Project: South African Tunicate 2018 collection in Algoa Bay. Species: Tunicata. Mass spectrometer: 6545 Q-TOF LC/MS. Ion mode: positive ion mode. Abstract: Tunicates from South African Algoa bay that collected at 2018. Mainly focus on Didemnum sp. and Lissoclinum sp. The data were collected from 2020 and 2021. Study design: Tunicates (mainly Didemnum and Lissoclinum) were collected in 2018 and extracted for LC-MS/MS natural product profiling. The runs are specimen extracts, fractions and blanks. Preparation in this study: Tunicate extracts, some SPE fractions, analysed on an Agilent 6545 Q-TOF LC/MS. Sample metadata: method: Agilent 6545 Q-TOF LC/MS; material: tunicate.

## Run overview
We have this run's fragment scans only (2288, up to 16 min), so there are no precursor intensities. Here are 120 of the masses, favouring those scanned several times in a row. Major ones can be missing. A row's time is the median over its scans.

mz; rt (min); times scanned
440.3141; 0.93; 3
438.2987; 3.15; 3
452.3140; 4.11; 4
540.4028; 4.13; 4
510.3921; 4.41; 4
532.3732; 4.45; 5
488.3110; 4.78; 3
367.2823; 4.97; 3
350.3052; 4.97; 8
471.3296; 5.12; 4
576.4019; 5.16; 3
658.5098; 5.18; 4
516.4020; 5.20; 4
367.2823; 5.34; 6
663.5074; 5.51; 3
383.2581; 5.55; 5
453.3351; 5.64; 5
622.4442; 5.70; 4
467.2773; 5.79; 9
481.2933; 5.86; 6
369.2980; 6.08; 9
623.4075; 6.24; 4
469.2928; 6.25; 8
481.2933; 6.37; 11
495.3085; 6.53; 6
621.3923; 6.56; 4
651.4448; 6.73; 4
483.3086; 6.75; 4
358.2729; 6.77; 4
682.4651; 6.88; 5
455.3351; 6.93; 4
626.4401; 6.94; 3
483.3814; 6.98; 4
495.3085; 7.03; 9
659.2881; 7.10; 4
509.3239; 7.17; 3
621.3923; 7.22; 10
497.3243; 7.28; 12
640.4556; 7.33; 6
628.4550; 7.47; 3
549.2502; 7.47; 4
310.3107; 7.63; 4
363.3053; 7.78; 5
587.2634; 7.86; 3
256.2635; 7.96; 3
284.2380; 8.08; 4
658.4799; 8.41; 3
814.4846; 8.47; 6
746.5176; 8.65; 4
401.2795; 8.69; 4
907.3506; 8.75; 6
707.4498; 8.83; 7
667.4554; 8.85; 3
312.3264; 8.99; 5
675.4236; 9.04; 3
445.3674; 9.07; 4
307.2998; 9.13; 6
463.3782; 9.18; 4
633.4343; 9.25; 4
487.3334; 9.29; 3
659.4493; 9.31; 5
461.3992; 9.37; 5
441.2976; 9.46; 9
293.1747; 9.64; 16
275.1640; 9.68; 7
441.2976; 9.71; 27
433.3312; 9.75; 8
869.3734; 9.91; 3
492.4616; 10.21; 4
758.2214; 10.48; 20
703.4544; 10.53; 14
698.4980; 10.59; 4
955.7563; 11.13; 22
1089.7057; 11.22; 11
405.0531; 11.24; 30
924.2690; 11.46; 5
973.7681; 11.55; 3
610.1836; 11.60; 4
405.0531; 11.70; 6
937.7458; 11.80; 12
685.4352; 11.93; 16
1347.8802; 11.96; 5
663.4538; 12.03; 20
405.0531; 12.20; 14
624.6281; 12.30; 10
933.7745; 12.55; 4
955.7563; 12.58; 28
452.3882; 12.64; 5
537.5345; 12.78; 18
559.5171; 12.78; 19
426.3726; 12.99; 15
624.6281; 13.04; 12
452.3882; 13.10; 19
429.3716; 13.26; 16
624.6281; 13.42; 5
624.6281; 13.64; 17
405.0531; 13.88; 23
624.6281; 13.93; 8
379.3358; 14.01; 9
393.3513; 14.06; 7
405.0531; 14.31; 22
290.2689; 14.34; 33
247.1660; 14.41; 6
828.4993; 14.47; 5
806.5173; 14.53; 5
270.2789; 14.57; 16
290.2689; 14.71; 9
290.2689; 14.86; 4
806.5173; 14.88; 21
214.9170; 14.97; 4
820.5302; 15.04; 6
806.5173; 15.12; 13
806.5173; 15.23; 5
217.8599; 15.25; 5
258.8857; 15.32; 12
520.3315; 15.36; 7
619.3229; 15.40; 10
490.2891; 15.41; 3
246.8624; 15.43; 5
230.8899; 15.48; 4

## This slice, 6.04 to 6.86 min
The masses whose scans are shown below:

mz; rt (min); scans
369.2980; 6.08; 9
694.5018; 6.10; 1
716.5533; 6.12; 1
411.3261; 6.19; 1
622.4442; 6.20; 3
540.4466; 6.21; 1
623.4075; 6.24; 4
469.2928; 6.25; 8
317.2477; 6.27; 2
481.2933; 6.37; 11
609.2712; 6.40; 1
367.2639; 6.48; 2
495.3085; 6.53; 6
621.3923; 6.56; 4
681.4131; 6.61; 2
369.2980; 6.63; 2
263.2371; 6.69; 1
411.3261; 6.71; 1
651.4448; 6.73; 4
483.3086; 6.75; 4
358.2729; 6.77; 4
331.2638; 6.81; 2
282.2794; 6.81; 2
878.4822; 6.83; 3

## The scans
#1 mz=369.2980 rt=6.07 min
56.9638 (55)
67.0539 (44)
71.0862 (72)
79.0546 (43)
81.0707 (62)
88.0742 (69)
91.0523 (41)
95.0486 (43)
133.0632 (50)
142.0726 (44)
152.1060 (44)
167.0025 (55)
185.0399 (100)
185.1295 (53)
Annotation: Fragments with one fitting formula: 79.0546 C6H7+, 71.0862 C5H11+, 67.0539 C5H7+.

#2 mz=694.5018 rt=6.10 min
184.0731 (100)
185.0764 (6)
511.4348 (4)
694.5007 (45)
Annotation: Ion formula probably C36H73NO9P+. (p = 0.77).
Annotated peaks: 694.5007 precursor | 511.4348 C31H59O5+ | 184.0731 C5H15NO4P+

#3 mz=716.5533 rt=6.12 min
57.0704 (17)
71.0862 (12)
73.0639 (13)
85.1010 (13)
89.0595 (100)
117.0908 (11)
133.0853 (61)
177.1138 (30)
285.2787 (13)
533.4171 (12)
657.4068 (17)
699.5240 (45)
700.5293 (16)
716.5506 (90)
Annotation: Ion formula probably C36H78NO12+. (p = 0.87).
Annotated peaks: 716.5506 precursor | 699.5240 C36H75O12+ (loss of NH3) | 285.2787 C18H37O2+ | 177.1138 C11H15NO+• | 133.0853 C6H13O3+ | 117.0908 C6H13O2+ | 89.0595 C4H9O2+ | 85.1010 C6H13+ | 73.0639 C4H9O+ | 71.0862 C5H11+ | 57.0704 C4H9+

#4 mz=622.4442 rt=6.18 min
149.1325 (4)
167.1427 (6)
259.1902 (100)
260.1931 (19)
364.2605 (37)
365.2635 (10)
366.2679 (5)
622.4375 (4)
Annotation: A weak lead: PE O-27:1;O, C32H64NO8P, [M+H]+. (p = 0.85).
Annotated peaks: 622.4375 precursor | 364.2605 C18H39NO4P+ | 259.1902 C14H27O4+ | 167.1427 C11H19O+ | 149.1325 C11H17+

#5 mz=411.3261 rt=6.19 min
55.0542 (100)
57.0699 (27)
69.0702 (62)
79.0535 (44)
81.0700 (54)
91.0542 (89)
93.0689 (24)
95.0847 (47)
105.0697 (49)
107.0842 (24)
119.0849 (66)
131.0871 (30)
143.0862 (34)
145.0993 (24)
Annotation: Ion formula probably C28H43O2+. (p = 0.81).
Annotated peaks: 143.0862 C11H11+ | 119.0849 C9H11+ | 105.0697 C8H9+ | 95.0847 C7H11+ | 93.0689 C7H9+ | 91.0542 C7H7+ | 81.0700 C6H9+ | 79.0535 C6H7+ | 69.0702 C5H9+ | 57.0699 C4H9+ | 55.0542 C4H7+

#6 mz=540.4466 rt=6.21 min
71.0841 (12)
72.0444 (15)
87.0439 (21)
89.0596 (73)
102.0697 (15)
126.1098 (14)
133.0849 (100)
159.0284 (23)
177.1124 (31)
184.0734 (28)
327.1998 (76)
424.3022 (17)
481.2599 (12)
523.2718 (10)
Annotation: C28H62NO8+; most likely C28H58O8 as [M+NH4]+. No structure assigned. (p = 0.74). Likely class: Organooxygen compounds.
Annotated peaks: 327.1998 C14H31O8+ | 159.0284 C6H7O5+ | 87.0439 C4H7O2+
Chance of each structure for C28H58O8 [M+NH4]+: CCCCCCCCCCCCCCOCCOCCOCCOCCOCCOCCOCCO, p=0.38 | other, p=0.62

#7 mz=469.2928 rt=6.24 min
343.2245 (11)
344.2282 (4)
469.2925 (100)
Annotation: Ion formula probably C27H42NaO5+. (p = 0.52).
Annotated peaks: 469.2925 precursor | 343.2245 C20H32NaO3+

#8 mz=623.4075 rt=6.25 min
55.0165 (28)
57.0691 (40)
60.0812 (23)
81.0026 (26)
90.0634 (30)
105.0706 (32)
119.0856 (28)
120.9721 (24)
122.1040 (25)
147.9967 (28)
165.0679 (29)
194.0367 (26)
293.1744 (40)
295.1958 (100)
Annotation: Fragments with one fitting formula: 119.0856 C9H11+, 105.0706 C8H9+, 60.0812 C3H10N+, 57.0691 C4H9+.

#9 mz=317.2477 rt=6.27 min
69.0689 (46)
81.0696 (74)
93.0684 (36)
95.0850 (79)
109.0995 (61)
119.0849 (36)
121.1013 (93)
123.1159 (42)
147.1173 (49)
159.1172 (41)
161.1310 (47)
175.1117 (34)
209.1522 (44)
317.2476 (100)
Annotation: Ion formula C21H33O2+; adduct and structure open. (p = 1.00).
Annotated peaks: 317.2476 precursor | 175.1117 C12H15O+ | 159.1172 C12H15+ | 147.1173 C11H15+ | 123.1159 C9H15+ | 121.1013 C9H13+ | 119.0849 C9H11+ | 95.0850 C7H11+ | 81.0696 C6H9+ | 69.0689 C5H9+
Chance of each structure for C21H32O2 [M+H]+: Cyclopregnol, CC(=O)C1CCC2C3CC(O)C45CC4CCC5(C)C3CCC12C, p=0.06 | 3beta-hydroxypregn-4-ene-20-one, CC(=O)C1CCC2C3CCC4=CC(O)CCC4(C)C3CCC12C, p=0.04 | pregnenolone, CC(=O)C1CCC2C3CC=C4CC(O)CCC4(C)C3CCC12C, p=0.04 | other, p=0.86

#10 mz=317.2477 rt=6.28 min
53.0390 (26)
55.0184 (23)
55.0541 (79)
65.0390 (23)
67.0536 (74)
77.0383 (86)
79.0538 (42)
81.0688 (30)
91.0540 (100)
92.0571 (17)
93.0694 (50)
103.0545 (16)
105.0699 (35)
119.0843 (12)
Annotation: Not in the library, but it fragments like Dihydrotestosterone (CC12CCC3C(CCC4CC(=O)CCC43C)C1CCC2O) offset by +26.0157 = +C2H2. Formula C21H32O2, [M+H]+. Suggests C2H2 more (two carbons and a double bond). Treat the relationship as a lead only.
Annotated peaks: 105.0699 C8H9+ | 103.0545 C8H7+ | 93.0694 C7H9+ | 91.0540 C7H7+ | 79.0538 C6H7+ | 77.0383 C6H5+ | 67.0536 C5H7+ | 65.0390 C5H5+ | 55.0541 C4H7+ | 55.0184 C3H3O+ | 53.0390 C4H5+

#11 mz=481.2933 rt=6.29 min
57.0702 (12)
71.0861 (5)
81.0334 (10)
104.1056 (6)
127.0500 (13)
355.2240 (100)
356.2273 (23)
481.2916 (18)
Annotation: C28H42NaO5+; most likely C28H42O5 as [M+Na]+. No structure assigned. (p = 0.74).
Annotated peaks: 481.2916 precursor | 355.2240 C21H32NaO3+ | 81.0334 C5H5O+ | 71.0861 C5H11+ | 57.0702 C4H9+

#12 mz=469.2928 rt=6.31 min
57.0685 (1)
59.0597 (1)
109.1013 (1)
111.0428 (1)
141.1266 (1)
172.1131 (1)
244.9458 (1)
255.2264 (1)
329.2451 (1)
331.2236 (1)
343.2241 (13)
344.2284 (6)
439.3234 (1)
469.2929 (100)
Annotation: Ion formula probably C27H42NaO5+. (p = 0.66).
Annotated peaks: 469.2929 precursor | 343.2241 C20H32NaO3+ | 331.2236 C19H32NaO3+ | 329.2451 C20H34NaO2+ | 141.1266 C9H17O+ | 109.1013 C8H13+
Chance of each structure for C27H42O5 [M+Na]+: CC(C)CCCC(C)C1CCC2C(=CC(=O)OC3(C)CCC(O)CC3=O)C(=O)CCC21C, p=0.08 | trihydroxy-24-oxocalciol, C=C1C(=CC=C2CCCC3(C)C2CCC3C(C)CC(O)C(=O)C(C)(C)O)CC(O)CC1O, p=0.04 | other, p=0.88

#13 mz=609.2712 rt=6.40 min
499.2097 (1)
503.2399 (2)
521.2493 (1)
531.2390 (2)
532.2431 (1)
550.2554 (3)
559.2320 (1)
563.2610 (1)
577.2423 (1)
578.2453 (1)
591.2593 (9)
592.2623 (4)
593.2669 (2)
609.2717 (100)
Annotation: Ion formula probably C35H37N4O6+. (p = 0.80).
Annotated peaks: 609.2717 precursor | 591.2593 C35H35N4O5+ (loss of H2O) | 577.2423 C34H33N4O5+ (loss of CH4O) | 559.2320 C34H31N4O4+ | 532.2431 C30H34N3O6+ (loss of C5H3N) | 531.2390 C33H31N4O3+ (loss of C2H6O3) | 503.2399 C31H35O6+ | 499.2097 C31H31O6+

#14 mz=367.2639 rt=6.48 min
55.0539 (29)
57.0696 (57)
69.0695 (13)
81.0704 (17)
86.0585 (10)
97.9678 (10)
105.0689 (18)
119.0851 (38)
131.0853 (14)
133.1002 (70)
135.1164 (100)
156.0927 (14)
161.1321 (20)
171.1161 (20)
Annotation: Ion formula probably C25H35O2+. This scan alone may not settle the call. (p = 0.75).
Annotated peaks: 171.1161 C13H15+ | 161.1321 C12H17+ | 156.0927 C12H12+• | 135.1164 C10H15+ | 133.1002 C10H13+ | 131.0853 C10H11+ | 119.0851 C9H11+ | 105.0689 C8H9+ | 81.0704 C6H9+ | 69.0695 C5H9+ | 57.0696 C4H9+ | 55.0539 C4H7+

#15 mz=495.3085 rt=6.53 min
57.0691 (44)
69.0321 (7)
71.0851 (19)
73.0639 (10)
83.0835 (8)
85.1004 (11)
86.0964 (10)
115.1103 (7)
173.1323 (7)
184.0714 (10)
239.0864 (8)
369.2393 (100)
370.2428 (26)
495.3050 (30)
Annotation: Fragments with one fitting formula: 173.1323 C13H17+, 86.0964 C5H12N+, 85.1004 C6H13+, 71.0851 C5H11+, 57.0691 C4H9+.

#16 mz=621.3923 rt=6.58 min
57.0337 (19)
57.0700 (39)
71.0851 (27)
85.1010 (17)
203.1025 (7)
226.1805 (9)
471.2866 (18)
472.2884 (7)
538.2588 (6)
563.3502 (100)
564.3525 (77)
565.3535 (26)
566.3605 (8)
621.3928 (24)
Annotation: Ion formula probably C40H54NaO4+. This ion alone may not settle the call. (p = 0.70).
Annotated peaks: 621.3928 precursor | 85.1010 C6H13+ | 71.0851 C5H11+ | 57.0700 C4H9+ | 57.0337 C3H5O+

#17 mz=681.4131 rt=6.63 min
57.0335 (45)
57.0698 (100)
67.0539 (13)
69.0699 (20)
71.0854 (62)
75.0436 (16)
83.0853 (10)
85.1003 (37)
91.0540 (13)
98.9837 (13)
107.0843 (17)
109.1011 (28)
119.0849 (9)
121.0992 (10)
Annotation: Ion formula probably C42H58NaO6+. This scan alone may not settle the call. (p = 0.69).
Annotated peaks: 119.0849 C9H11+ | 109.1011 C8H13+ | 91.0540 C7H7+ | 85.1003 C6H13+ | 83.0853 C6H11+ | 75.0436 C3H7O2+ | 71.0854 C5H11+ | 69.0699 C5H9+ | 67.0539 C5H7+ | 57.0698 C4H9+ | 57.0335 C3H5O+
Chance of each structure for C42H58O6 [M+Na]+: Fucoxanthin, CC(=O)OC1CC(C)(C)C(=C=CC(C)=CC=CC(C)=CC=CC=C(C)C=CC=C(C)C(=O)CC23OC2(C)CC(O)CC3(C)C)C(C)(O)C1, p=0.14 | other, p=0.86

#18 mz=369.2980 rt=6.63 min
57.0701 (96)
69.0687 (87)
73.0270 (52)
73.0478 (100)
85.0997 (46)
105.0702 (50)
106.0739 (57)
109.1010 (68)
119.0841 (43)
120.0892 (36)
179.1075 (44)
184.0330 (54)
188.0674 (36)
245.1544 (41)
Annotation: Ion formula probably C20H42NaO4+. This ion alone may not settle the call.

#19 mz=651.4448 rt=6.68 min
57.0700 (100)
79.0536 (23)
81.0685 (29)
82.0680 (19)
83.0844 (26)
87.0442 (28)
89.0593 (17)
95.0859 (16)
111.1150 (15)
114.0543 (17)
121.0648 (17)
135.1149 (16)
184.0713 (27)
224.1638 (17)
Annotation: Fragments with one fitting formula: 121.0648 C8H9O+, 114.0543 C5H8NO2+, 95.0859 C7H11+, 89.0593 C4H9O2+, 87.0442 C4H7O2+, 79.0536 C6H7+, 57.0700 C4H9+. Possible markers: 89.0593 (polyethylene glycol unit).

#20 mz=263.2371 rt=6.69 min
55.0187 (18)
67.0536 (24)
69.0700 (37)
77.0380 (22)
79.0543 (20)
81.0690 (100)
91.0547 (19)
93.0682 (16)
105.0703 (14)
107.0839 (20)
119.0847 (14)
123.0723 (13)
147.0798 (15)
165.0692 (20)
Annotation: Ion formula C18H31O+; adduct and structure open. (p = 0.99).
Annotated peaks: 119.0847 C9H11+ | 105.0703 C8H9+ | 91.0547 C7H7+ | 81.0690 C6H9+ | 79.0543 C6H7+ | 77.0380 C6H5+ | 69.0700 C5H9+ | 67.0536 C5H7+ | 55.0187 C3H3O+

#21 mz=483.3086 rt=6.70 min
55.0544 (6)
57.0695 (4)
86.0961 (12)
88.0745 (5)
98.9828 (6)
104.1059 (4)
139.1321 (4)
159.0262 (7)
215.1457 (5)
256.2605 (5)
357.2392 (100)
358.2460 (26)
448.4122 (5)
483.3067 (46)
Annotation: Fragments with one fitting formula: 86.0961 C5H12N+, 55.0544 C4H7+.

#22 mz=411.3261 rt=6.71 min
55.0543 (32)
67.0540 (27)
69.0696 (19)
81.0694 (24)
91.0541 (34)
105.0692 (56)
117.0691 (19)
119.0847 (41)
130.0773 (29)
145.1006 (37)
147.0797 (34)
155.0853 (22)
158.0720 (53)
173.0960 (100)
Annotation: C28H43O2+; most likely C28H42O2 as [M+H]+. No structure assigned. (p = 0.84).
Annotated peaks: 173.0960 C12H13O+ | 158.0720 C11H10O+• | 155.0853 C12H11+ | 147.0797 C10H11O+ | 145.1006 C11H13+ | 130.0773 C10H10+• | 119.0847 C9H11+ | 117.0691 C9H9+ | 105.0692 C8H9+ | 91.0541 C7H7+ | 81.0694 C6H9+ | 69.0696 C5H9+ | 67.0540 C5H7+ | 55.0543 C4H7+
Chance of each structure for C28H42O2 [M+H]+: CC(C)C(C)C=CC(C)C1CCC2C3=C(CCC21C)C1(C)CCC(O)CC1=CC3=O, p=0.14 | other, p=0.86

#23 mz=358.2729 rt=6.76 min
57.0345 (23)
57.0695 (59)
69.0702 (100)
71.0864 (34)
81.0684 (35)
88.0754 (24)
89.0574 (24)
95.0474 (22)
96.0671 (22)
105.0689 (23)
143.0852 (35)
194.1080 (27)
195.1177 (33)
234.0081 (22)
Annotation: Fragments with one fitting formula: 143.0852 C11H11+, 88.0754 C4H10NO+, 69.0702 C5H9+, 57.0695 C4H9+. Formula candidates: C23H36NO2+ 0.32.

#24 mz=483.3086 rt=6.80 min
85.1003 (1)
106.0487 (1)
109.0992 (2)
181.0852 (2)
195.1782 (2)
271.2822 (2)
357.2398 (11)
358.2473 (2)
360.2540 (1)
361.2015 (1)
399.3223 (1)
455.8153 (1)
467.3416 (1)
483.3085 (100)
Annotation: Fragments with one fitting formula: 85.1003 C6H13+.

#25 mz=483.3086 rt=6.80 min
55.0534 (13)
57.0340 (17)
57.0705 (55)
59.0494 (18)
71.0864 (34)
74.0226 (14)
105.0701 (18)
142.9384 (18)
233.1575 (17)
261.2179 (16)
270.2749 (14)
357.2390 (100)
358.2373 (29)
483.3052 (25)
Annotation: Fragments with one fitting formula: 105.0701 C8H9+, 59.0494 C3H7O+, 57.0705 C4H9+, 57.0340 C3H5O+, 55.0534 C4H7+.

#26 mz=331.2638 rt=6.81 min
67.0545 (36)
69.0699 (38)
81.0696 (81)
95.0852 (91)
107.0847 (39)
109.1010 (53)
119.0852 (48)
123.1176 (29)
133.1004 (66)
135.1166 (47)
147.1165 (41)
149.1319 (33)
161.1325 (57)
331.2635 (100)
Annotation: A weak lead: FA 22:4;O, C22H36O3, [M+H-H2O]+. (p = 0.82).
Annotated peaks: 331.2635 precursor | 161.1325 C12H17+ | 149.1319 C11H17+ | 147.1165 C11H15+ | 135.1166 C10H15+ | 133.1004 C10H13+ | 123.1176 C9H15+ | 119.0852 C9H11+ | 109.1010 C8H13+ | 107.0847 C8H11+ | 95.0852 C7H11+ | 81.0696 C6H9+ | 69.0699 C5H9+ | 67.0545 C5H7+

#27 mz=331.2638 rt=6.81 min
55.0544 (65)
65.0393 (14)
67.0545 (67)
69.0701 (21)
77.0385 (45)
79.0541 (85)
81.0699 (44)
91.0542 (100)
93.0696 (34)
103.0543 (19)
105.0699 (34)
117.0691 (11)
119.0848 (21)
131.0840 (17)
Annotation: C22H35O2+; most likely C22H34O2 as [M+H]+. No structure assigned. (p = 0.87).
Annotated peaks: 119.0848 C9H11+ | 117.0691 C9H9+ | 105.0699 C8H9+ | 103.0543 C8H7+ | 93.0696 C7H9+ | 91.0542 C7H7+ | 81.0699 C6H9+ | 79.0541 C6H7+ | 77.0385 C6H5+ | 69.0701 C5H9+ | 67.0545 C5H7+ | 65.0393 C5H5+ | 55.0544 C4H7+

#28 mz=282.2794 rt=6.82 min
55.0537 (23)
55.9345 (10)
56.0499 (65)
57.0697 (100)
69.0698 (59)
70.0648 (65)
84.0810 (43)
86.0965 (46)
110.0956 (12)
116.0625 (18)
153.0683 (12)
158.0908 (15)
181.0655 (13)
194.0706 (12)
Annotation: Ion formula C18H36NO+; adduct and structure open. (p = 0.92).
Annotated peaks: 110.0956 C7H12N+ | 86.0965 C5H12N+ | 84.0810 C5H10N+ | 70.0648 C4H8N+ | 69.0698 C5H9+ | 57.0697 C4H9+ | 56.0499 C3H6N+ | 55.0537 C4H7+

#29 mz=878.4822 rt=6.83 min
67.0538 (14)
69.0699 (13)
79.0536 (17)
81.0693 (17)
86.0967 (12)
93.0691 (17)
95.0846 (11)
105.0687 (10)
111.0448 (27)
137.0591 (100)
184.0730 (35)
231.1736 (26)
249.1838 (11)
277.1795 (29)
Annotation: Fragments with one fitting formula: 111.0448 C6H7O2+, 95.0846 C7H11+, 93.0691 C7H9+, 86.0967 C5H12N+, 81.0693 C6H9+, 79.0536 C6H7+, 69.0699 C5H9+, 67.0538 C5H7+.

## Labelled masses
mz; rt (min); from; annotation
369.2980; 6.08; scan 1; unlabelled
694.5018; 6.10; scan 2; tentatively C36H73NO9P+
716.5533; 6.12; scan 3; tentatively C36H78NO12+
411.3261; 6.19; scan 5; tentatively C28H43O2+
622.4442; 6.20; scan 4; tentatively PE O-27:1;O, C32H64NO8P [M+H]+
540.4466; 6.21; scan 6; probably C28H58O8 [M+NH4]+
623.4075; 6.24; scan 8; unlabelled
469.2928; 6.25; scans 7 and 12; tentatively C27H42NaO5+
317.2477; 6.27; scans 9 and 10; probably C21H32O2 [M+H]+
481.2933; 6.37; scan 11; probably C28H42O5 [M+Na]+
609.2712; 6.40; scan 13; tentatively C35H37N4O6+
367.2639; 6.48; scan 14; tentatively C25H35O2+
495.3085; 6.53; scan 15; unlabelled
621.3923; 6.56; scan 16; tentatively C40H54NaO4+
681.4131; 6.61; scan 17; tentatively C42H58NaO6+
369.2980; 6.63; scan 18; tentatively C20H42NaO4+
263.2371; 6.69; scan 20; C18H31O+
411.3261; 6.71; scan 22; probably C28H42O2 [M+H]+
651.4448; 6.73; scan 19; unlabelled
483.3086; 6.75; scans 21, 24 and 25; unlabelled
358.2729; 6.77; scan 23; unlabelled
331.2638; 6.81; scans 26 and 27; tentatively FA 22:4;O, C22H36O3 [M+H-H2O]+
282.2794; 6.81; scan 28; C18H36NO+
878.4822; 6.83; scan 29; unlabelled